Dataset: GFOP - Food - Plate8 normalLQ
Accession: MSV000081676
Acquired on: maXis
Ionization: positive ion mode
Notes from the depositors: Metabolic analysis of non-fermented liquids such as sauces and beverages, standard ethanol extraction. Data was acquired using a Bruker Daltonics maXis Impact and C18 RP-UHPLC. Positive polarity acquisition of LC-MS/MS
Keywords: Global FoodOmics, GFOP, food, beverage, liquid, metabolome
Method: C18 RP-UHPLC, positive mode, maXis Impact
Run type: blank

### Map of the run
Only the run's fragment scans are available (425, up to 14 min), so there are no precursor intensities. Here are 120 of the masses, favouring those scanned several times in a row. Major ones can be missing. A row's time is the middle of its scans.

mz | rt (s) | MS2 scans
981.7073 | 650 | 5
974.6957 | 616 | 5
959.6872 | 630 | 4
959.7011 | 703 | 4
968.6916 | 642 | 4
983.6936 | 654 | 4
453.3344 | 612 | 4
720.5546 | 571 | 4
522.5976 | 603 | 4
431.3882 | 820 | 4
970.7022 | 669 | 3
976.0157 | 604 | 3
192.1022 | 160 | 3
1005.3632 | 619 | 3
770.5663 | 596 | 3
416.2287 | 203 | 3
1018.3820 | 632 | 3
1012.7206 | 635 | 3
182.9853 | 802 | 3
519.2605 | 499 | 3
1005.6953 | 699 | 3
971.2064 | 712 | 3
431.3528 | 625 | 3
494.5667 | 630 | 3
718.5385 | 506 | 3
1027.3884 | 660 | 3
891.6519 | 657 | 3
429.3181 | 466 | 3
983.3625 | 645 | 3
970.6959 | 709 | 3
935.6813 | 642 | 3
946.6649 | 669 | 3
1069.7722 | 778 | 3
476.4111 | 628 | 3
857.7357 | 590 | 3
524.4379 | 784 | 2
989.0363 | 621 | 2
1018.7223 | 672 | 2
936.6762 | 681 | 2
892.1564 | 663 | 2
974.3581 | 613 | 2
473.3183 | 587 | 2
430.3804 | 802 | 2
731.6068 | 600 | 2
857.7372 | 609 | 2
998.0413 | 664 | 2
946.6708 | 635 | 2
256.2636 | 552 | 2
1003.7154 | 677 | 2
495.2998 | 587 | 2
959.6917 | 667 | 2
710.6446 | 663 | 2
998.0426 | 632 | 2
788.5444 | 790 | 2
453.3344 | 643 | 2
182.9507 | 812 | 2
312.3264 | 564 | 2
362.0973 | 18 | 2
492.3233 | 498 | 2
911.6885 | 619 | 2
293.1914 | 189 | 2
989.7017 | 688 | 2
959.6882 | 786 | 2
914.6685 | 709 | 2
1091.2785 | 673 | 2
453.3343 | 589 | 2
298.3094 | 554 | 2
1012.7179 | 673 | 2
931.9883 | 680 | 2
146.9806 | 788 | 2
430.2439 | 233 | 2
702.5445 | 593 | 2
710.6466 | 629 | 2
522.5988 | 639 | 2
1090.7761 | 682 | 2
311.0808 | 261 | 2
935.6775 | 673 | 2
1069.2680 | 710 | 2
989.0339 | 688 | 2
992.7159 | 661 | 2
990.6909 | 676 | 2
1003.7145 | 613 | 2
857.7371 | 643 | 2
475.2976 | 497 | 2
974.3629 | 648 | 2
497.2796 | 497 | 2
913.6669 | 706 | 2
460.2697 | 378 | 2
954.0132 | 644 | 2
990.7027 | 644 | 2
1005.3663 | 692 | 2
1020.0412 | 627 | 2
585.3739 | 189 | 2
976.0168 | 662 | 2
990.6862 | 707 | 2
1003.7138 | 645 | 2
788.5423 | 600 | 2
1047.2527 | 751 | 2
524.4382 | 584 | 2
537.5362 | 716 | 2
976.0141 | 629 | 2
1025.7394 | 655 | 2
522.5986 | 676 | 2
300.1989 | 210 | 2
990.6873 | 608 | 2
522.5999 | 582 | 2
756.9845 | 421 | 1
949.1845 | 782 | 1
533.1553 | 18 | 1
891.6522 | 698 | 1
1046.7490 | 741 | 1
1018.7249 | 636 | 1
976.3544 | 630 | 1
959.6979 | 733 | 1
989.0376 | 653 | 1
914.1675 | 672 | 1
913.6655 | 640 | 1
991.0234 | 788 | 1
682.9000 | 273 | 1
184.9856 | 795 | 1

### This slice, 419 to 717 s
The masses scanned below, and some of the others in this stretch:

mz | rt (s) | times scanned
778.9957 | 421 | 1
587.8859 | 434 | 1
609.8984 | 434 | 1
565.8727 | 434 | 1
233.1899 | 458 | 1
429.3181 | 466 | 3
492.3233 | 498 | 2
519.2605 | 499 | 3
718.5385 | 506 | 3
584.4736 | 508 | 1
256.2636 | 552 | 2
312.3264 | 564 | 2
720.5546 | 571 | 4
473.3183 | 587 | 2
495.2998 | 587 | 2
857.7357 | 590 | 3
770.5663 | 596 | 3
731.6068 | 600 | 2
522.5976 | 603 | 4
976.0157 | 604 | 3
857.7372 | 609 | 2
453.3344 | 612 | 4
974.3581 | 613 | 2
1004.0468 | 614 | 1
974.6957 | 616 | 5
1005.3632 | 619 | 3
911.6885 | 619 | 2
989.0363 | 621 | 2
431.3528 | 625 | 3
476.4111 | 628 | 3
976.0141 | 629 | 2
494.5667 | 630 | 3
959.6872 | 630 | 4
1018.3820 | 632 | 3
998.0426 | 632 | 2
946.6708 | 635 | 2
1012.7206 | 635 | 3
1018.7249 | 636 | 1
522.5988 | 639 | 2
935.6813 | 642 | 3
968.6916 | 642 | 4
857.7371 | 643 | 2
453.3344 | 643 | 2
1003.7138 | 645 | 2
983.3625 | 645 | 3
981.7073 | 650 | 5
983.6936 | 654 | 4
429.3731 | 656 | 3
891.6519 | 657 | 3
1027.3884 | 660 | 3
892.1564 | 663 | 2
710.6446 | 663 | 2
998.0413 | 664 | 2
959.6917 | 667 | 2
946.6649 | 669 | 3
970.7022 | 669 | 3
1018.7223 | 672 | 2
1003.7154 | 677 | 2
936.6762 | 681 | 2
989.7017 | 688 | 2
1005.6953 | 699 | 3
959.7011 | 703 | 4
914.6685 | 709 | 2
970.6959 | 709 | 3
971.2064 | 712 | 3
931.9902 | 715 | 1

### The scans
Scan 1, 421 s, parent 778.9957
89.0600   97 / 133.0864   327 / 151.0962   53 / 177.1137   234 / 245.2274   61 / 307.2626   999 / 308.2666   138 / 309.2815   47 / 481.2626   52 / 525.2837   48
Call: Fragments with one fitting formula: 89.0600 C4H9O2+.

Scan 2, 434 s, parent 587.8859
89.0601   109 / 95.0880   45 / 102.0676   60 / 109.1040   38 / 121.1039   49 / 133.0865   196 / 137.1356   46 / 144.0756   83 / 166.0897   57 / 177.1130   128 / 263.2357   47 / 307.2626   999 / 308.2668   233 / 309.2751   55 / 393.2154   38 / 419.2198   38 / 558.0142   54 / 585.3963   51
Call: Fragments with one fitting formula: 89.0601 C4H9O2+.

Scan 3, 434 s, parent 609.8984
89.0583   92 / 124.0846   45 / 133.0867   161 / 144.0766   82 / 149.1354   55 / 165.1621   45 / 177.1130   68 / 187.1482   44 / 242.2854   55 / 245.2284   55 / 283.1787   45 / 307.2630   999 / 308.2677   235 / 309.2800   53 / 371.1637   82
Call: Fragments with one fitting formula: 144.0766 C5H10N3O2+.

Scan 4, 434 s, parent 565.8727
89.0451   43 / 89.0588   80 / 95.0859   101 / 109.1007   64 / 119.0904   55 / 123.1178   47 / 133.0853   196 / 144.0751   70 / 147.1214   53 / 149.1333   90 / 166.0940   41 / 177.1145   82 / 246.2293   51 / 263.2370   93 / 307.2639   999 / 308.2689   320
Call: Fragments with one fitting formula: 149.1333 C11H17+, 109.1007 C8H13+, 95.0859 C7H11+.

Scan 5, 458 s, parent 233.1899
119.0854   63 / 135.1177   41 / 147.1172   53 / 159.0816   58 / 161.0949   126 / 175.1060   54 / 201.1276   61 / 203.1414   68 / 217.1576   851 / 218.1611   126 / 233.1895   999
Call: Tentative composition C16H25O+. The call may need more than this one scan. Estimated probability 0.81.
Peak formulas, by exact mass:
  119.0854 = C9H11+
  135.1177 = C10H15+
  147.1172 = C11H15+
  217.1576 = C15H21O+
  233.1895 = precursor

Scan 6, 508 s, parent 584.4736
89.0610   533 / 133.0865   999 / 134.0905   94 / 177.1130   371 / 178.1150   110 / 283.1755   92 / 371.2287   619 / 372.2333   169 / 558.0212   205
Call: [M+NH4]+ of C30H62O9; a weak lead is CCCCCCCCCCCCCCOCCOCCOCCOCCOCCOCCOCCOCCO or something close to it. Estimated probability 0.58. Class: Organooxygen compounds.
Peak formulas, by exact mass:
  283.1755 = C12H27O7+
  371.2287 = C16H35O9+

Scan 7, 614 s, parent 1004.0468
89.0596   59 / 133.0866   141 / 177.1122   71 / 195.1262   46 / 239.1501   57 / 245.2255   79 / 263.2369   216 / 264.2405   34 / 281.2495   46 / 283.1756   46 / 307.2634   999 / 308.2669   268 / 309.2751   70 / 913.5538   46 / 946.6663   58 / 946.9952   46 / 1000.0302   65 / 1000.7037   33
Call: Fragments with one fitting formula: 89.0596 C4H9O2+.

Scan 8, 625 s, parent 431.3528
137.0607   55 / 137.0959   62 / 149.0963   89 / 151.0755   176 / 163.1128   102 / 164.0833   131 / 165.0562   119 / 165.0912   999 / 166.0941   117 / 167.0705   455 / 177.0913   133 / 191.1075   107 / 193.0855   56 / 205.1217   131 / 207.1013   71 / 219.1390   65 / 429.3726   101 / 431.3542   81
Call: Tentative composition C28H47O3+. This scan alone may not settle the call. Estimated probability 0.69.
Peak formulas, by exact mass:
  137.0607 = C8H9O2+
  137.0959 = C9H13O+
  149.0963 = C10H13O+
  151.0755 = C9H11O2+
  164.0833 = C10H12O2+•
  165.0912 = C10H13O2+
  167.0705 = C9H11O3+
  177.0913 = C11H13O2+
  191.1075 = C12H15O2+
  193.0855 = C11H13O3+
  205.1217 = C13H17O2+
  207.1013 = C12H15O3+
  219.1390 = C14H19O2+
  431.3542 = precursor
Structure candidates for C28H46O3 [M+H]+, most likely first:
  7% CC1=C(C)C2=C(CCC(C)(CCCC(C)CCCC(C)CCCC(C)C)O2)C(=O)C1=O
  4% CC(=CCC1=C(O)C(C)=C(C)C(=O)C1=O)CCCC(C)CCCC(C)CCCC(C)C
  3% Cc1c(O)cc2c(c1C)OC(C)(CCCC(C)CCCC(C)CCCC(C)C)CC2=O
  86% not listed

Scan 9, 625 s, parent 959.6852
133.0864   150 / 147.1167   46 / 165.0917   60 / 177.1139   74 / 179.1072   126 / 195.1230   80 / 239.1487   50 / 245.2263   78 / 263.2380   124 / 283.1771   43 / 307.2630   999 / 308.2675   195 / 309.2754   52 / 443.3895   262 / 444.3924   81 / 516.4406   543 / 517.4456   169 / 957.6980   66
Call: Fragments with one fitting formula: 165.0917 C10H13O2+.

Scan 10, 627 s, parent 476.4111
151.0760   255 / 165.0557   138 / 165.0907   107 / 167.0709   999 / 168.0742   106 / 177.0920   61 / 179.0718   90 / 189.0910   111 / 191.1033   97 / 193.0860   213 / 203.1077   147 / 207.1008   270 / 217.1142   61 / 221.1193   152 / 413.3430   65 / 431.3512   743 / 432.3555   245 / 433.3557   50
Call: Fragments with one fitting formula: 167.0709 C9H11O3+, 151.0760 C9H11O2+. Candidate ion formulas, none certain: C30H54NO3+ 0.49.

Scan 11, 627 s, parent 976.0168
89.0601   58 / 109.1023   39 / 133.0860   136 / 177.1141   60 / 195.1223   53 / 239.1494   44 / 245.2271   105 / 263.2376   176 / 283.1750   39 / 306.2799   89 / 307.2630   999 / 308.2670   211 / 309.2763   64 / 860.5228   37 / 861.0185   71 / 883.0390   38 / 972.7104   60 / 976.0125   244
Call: Fragments with one fitting formula: 89.0601 C4H9O2+.

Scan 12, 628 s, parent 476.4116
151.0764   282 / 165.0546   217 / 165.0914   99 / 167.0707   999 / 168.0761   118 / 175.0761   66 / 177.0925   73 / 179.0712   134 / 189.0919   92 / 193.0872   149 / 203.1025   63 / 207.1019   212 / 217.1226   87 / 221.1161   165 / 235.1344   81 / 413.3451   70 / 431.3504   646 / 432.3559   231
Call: Candidate ion formulas, none certain: C30H54NO3+ 0.41.

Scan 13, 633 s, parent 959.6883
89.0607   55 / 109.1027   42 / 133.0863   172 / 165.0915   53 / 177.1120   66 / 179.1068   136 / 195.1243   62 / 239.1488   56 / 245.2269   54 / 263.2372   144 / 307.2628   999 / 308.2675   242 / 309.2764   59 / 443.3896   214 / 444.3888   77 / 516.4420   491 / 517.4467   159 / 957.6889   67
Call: Fragments with one fitting formula: 165.0915 C10H13O2+.

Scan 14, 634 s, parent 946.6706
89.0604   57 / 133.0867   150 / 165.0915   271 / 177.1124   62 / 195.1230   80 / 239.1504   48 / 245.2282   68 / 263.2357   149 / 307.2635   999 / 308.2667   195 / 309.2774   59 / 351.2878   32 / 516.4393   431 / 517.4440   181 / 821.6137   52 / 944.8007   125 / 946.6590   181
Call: Fragments with one fitting formula: 89.0604 C4H9O2+.

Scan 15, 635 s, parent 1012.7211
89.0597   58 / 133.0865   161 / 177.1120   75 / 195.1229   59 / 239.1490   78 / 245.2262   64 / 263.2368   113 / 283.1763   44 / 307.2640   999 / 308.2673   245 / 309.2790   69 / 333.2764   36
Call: Fragments with one fitting formula: 89.0597 C4H9O2+.

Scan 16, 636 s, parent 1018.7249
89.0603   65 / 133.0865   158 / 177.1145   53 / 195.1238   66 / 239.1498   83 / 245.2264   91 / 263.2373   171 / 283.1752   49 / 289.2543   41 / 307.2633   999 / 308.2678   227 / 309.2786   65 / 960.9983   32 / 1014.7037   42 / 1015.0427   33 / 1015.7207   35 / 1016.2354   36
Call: Fragments with one fitting formula: 89.0603 C4H9O2+.

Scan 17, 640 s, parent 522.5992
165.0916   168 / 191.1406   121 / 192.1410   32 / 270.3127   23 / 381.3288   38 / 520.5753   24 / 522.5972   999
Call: Tentative composition C36H76N+. This scan alone may not settle the call.

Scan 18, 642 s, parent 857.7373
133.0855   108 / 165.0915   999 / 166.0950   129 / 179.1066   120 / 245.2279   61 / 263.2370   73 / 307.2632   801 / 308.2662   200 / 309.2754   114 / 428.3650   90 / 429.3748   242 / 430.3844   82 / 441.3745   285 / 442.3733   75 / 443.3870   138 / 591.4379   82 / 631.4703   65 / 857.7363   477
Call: Tentative composition C58H97O4+. Another ion of the same compound would help confirm this. Estimated probability 0.80.
Peak formulas, by exact mass:
  165.0915 = C10H13O2+
  179.1066 = C11H15O2+
  429.3748 = C29H49O2+
  441.3745 = C30H49O2+
  443.3870 = C30H51O2+
  591.4379 = C39H59O4+
  631.4703 = C42H63O4+
  857.7363 = precursor

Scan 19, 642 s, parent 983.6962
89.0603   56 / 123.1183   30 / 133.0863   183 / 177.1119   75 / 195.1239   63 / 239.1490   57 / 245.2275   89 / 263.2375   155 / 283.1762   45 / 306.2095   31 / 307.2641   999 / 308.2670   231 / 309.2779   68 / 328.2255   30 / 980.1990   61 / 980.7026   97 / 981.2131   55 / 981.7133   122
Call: Fragments with one fitting formula: 89.0603 C4H9O2+.

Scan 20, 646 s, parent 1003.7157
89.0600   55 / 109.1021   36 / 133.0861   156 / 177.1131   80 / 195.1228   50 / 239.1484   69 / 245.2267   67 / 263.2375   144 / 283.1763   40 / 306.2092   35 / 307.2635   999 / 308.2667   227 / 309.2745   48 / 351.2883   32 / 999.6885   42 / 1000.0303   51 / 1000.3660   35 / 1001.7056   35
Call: Fragments with one fitting formula: 89.0600 C4H9O2+.

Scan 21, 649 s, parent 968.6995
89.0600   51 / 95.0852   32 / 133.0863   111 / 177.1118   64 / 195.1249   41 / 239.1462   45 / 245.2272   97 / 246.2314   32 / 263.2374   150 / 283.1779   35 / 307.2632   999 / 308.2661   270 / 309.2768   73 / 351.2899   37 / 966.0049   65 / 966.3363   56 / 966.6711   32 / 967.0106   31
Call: Fragments with one fitting formula: 89.0600 C4H9O2+.

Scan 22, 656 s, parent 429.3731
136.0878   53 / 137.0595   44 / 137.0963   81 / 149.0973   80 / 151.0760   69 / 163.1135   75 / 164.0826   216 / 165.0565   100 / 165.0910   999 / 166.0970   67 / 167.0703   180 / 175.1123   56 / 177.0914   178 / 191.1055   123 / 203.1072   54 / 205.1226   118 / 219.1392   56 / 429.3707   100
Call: Tentative composition C29H49O2+. Estimated probability 0.58.
Peak formulas, by exact mass:
  137.0595 = C8H9O2+
  137.0963 = C9H13O+
  151.0760 = C9H11O2+
  164.0826 = C10H12O2+•
  165.0910 = C10H13O2+
  175.1123 = C12H15O+
  177.0914 = C11H13O2+
  203.1072 = C13H15O2+
  205.1226 = C13H17O2+
  429.3707 = precursor

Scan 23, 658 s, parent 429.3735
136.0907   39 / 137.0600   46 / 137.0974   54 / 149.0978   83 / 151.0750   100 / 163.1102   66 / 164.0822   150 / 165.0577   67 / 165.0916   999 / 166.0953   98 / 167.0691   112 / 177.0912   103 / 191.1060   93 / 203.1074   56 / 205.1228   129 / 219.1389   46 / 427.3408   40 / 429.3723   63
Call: The ion is C29H49O2+. This scan alone may not settle the call. Estimated probability 0.95.
Peak formulas, by exact mass:
  137.0600 = C8H9O2+
  151.0750 = C9H11O2+
  164.0822 = C10H12O2+•
  165.0916 = C10H13O2+
  177.0912 = C11H13O2+
  191.1060 = C12H15O2+
  203.1074 = C13H15O2+
  205.1228 = C13H17O2+
  219.1389 = C14H19O2+
  429.3723 = precursor

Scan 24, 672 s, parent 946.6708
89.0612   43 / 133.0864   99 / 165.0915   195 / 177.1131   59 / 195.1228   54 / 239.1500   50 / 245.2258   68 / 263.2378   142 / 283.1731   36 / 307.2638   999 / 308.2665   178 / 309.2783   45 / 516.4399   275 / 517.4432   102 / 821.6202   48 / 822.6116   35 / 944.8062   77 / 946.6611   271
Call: Fragments with one fitting formula: 165.0915 C10H13O2+.

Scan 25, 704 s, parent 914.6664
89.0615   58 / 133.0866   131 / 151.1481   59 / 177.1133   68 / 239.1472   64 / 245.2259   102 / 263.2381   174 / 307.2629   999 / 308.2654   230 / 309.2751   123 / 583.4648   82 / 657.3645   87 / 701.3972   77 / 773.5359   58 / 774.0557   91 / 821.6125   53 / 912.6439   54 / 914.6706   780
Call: Fragments with one fitting formula: 151.1481 C11H19+.

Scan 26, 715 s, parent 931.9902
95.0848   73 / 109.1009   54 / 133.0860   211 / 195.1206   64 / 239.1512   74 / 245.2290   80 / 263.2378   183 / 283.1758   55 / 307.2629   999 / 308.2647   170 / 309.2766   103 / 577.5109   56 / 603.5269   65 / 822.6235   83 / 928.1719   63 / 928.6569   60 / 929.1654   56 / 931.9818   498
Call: Fragments with one fitting formula: 109.1009 C8H13+, 95.0848 C7H11+.

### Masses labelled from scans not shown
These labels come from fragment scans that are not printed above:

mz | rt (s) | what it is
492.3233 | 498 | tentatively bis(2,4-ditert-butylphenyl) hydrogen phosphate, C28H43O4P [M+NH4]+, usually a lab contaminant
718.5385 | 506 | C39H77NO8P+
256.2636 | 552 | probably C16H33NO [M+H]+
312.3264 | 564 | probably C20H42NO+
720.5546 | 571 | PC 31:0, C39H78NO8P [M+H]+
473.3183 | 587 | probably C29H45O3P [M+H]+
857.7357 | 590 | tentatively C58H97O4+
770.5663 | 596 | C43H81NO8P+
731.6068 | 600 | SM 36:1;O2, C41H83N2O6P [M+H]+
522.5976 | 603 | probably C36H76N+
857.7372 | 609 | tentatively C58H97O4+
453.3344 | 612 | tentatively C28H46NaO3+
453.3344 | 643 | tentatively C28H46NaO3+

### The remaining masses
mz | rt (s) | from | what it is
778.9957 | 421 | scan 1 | unknown
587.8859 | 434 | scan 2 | unknown
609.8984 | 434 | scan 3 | unknown
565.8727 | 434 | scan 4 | unknown
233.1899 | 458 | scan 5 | tentatively C16H25O+
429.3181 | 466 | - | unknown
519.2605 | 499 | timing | probably [M+2Na-H]+ of the molecule that gives 492.3233 (C28H43O4P), usually a lab contaminant
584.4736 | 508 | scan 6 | tentatively CCCCCCCCCCCCCCOCCOCCOCCOCCOCCOCCOCCOCCO or an isomer, C30H62O9 [M+NH4]+, usually a lab contaminant
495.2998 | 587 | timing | probably [M+Na]+ of the molecule that gives 473.3183 (C29H45O3P)
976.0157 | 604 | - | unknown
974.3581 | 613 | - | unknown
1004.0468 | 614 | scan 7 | unknown
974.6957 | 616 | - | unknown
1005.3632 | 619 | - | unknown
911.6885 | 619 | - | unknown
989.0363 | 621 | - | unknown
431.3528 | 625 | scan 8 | tentatively C28H47O3+
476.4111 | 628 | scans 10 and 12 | unknown
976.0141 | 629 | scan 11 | unknown
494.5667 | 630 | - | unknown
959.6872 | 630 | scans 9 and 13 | unknown
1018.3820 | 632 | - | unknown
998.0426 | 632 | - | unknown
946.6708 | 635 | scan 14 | unknown
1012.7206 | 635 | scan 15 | unknown
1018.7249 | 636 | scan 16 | unknown
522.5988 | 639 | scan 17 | tentatively C36H76N+
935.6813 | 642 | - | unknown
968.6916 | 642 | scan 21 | unknown
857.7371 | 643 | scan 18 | tentatively C58H97O4+
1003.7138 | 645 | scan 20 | unknown
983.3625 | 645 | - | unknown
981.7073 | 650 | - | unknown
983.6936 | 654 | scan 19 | unknown
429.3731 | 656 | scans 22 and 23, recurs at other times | tentatively C29H49O2+ (perhaps background, or a peak's tail)
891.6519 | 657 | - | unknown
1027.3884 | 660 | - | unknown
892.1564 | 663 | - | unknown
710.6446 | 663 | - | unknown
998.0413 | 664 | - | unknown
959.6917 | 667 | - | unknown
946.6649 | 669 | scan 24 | unknown
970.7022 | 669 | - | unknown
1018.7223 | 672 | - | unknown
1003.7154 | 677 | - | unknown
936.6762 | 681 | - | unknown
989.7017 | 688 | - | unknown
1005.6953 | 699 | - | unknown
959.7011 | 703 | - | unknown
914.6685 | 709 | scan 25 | unknown
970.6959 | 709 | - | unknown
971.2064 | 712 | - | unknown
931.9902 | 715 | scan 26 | unknown

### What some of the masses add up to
- At 498 s, 2 masses probably come from one molecule, tentatively bis(2,4-ditert-butylphenyl) hydrogen phosphate (C28H43O4P), usually a lab contaminant: 492.3233 [M+NH4]+ and 519.2605 [M+2Na-H]+.
- At 587 s, 2 masses probably come from one molecule, C29H45O3P: 473.3183 [M+H]+ and 495.2998 [M+Na]+.